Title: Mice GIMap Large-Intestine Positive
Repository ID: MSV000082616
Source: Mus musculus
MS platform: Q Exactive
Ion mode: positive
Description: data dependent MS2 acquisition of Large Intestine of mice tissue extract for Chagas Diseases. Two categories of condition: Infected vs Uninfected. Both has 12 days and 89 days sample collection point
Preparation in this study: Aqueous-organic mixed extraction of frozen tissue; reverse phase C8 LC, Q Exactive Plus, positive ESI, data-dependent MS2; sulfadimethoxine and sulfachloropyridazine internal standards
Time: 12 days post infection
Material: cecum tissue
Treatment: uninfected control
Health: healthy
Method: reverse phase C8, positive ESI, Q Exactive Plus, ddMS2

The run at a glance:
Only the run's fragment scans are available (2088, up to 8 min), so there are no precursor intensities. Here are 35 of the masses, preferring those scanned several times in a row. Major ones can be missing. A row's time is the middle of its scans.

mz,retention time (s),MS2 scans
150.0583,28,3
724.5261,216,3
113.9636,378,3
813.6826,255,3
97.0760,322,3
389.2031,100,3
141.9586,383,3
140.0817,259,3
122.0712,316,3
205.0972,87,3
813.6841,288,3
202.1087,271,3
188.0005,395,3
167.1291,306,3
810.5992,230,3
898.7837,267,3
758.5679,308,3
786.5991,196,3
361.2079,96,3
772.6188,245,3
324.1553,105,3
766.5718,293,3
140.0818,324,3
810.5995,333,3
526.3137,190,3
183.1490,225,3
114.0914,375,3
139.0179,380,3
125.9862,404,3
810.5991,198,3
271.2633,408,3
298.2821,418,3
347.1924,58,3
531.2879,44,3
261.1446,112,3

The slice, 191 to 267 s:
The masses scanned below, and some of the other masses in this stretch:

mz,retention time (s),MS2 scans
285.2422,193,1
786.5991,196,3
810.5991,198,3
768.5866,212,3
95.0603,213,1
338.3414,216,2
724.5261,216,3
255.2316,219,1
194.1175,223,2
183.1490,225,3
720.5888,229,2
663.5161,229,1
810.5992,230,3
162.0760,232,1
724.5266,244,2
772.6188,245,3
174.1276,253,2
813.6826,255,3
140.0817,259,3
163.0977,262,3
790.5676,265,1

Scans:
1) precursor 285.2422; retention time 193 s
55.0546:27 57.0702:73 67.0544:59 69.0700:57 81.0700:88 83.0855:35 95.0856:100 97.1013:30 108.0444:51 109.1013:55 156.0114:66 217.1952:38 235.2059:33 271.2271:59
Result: Small ions: 109.1013 C8H13+, 97.1013 C7H13+, 95.0856 C7H11+, 83.0855 C6H11+, 81.0700 C6H9+, 69.0700 C5H9+, 67.0544 C5H7+, 57.0702 C4H9+, 55.0546 C4H7+.

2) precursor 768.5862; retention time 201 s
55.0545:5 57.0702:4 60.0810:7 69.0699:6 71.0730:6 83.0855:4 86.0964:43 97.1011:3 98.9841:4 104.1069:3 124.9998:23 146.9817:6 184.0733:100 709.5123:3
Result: Best ion formula, uncertain: C44H83NO7P+. Class: Glycerophospholipids.
Peak assignments:
  184.0733 C5H15NO4P+
  124.9998 C2H6O4P+
  98.9841 H4O4P+
  86.0964 C5H12N+
  69.0699 C5H9+
  60.0810 C3H10N+
  55.0545 C4H7+

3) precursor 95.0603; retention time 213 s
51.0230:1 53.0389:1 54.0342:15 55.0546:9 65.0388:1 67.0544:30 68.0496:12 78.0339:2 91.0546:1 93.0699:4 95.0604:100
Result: Composition C5H7N2+; not identified further.
Peak assignments:
  95.0604 C5H7N2+ precursor
  78.0339 C5H4N+ loss of NH3
  68.0496 C4H6N+ loss of HCN
  55.0546 C4H7+ loss of CN2
  54.0342 C3H4N+ loss of C2H3N

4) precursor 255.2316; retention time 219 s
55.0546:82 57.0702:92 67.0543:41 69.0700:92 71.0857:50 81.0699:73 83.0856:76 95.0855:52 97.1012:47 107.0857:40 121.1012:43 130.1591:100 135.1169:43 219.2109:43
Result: Composition C16H31O2+; not identified further. Class: Fatty Acyls.
Peak assignments:
  219.2109 C16H27+ loss of 2 H2O
  135.1169 C10H15+
  121.1012 C9H13+
  107.0857 C8H11+
  97.1012 C7H13+
  95.0855 C7H11+
  83.0856 C6H11+
  81.0699 C6H9+
  71.0857 C5H11+
  69.0700 C5H9+
  67.0543 C5H7+
  57.0702 C4H9+
  55.0546 C4H7+

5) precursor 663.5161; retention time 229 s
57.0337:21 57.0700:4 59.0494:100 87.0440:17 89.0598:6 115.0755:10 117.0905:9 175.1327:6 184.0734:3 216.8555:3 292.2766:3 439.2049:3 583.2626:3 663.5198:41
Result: Candidate ion formulas, none certain: C35H71N2O9+ 0.23. Small ions: 115.0755 C6H11O2+, 89.0598 C4H9O2+, 87.0440 C4H7O2+, 59.0494 C3H7O+, 57.0337 C3H5O+.

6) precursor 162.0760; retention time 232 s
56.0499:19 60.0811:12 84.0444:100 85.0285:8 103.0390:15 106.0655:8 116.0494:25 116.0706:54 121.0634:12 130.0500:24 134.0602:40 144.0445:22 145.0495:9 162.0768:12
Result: [M+H]+ of C6H11NO4; best candidate, uncertain: Glutamic acid gamma methyl ester, COC(=O)CCC(N)C(=O)O. Class: Carboxylic acids and derivatives.
Peak assignments:
  162.0768 C6H12NO4+ precursor
  130.0500 C5H8NO3+ loss of CH4O
  116.0706 C5H10NO2+ loss of CH2O2
  103.0390 C4H7O3+ loss of C2H5NO
  85.0285 C4H5O2+ loss of C2H7NO2
  84.0444 C4H6NO+ loss of C2H6O3
  60.0811 C3H10N+
  56.0499 C3H6N+
Candidates for C6H11NO4 [M+H]+, with the chance of each:
  Glutamic acid gamma methyl ester, COC(=O)CCC(N)C(=O)O, p=0.64
  not listed, p=0.36

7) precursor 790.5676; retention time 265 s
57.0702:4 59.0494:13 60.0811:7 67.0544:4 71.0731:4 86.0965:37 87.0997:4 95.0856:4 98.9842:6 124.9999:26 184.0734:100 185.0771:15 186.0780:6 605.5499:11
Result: Best ion formula, uncertain: C44H82NNaO7P+. Class: Glycerophospholipids.
Peak assignments:
  95.0856 C7H11+
  86.0965 C5H12N+
  60.0811 C3H10N+
  59.0494 C3H7O+

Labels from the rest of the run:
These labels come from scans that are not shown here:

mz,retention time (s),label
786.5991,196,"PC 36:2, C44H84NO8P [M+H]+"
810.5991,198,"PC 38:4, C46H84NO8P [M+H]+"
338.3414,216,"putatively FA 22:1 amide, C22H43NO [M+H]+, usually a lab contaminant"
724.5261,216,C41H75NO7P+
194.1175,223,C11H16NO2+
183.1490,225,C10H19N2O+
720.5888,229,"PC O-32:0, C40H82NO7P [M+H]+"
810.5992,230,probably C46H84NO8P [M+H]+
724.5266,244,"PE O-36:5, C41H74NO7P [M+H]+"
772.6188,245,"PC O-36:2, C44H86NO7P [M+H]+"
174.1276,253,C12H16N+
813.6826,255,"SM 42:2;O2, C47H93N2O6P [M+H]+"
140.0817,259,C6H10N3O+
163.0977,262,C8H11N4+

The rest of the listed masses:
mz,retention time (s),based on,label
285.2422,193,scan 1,no label
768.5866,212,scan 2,tentatively C44H83NO7P+
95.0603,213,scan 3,C5H7N2+
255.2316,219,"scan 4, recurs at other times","C16H31O2+ (perhaps background, or a peak's tail)"
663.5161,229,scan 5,no label
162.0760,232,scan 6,"tentatively Glutamic acid gamma methyl ester, C6H11NO4 [M+H]+"
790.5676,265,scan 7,tentatively C44H82NNaO7P+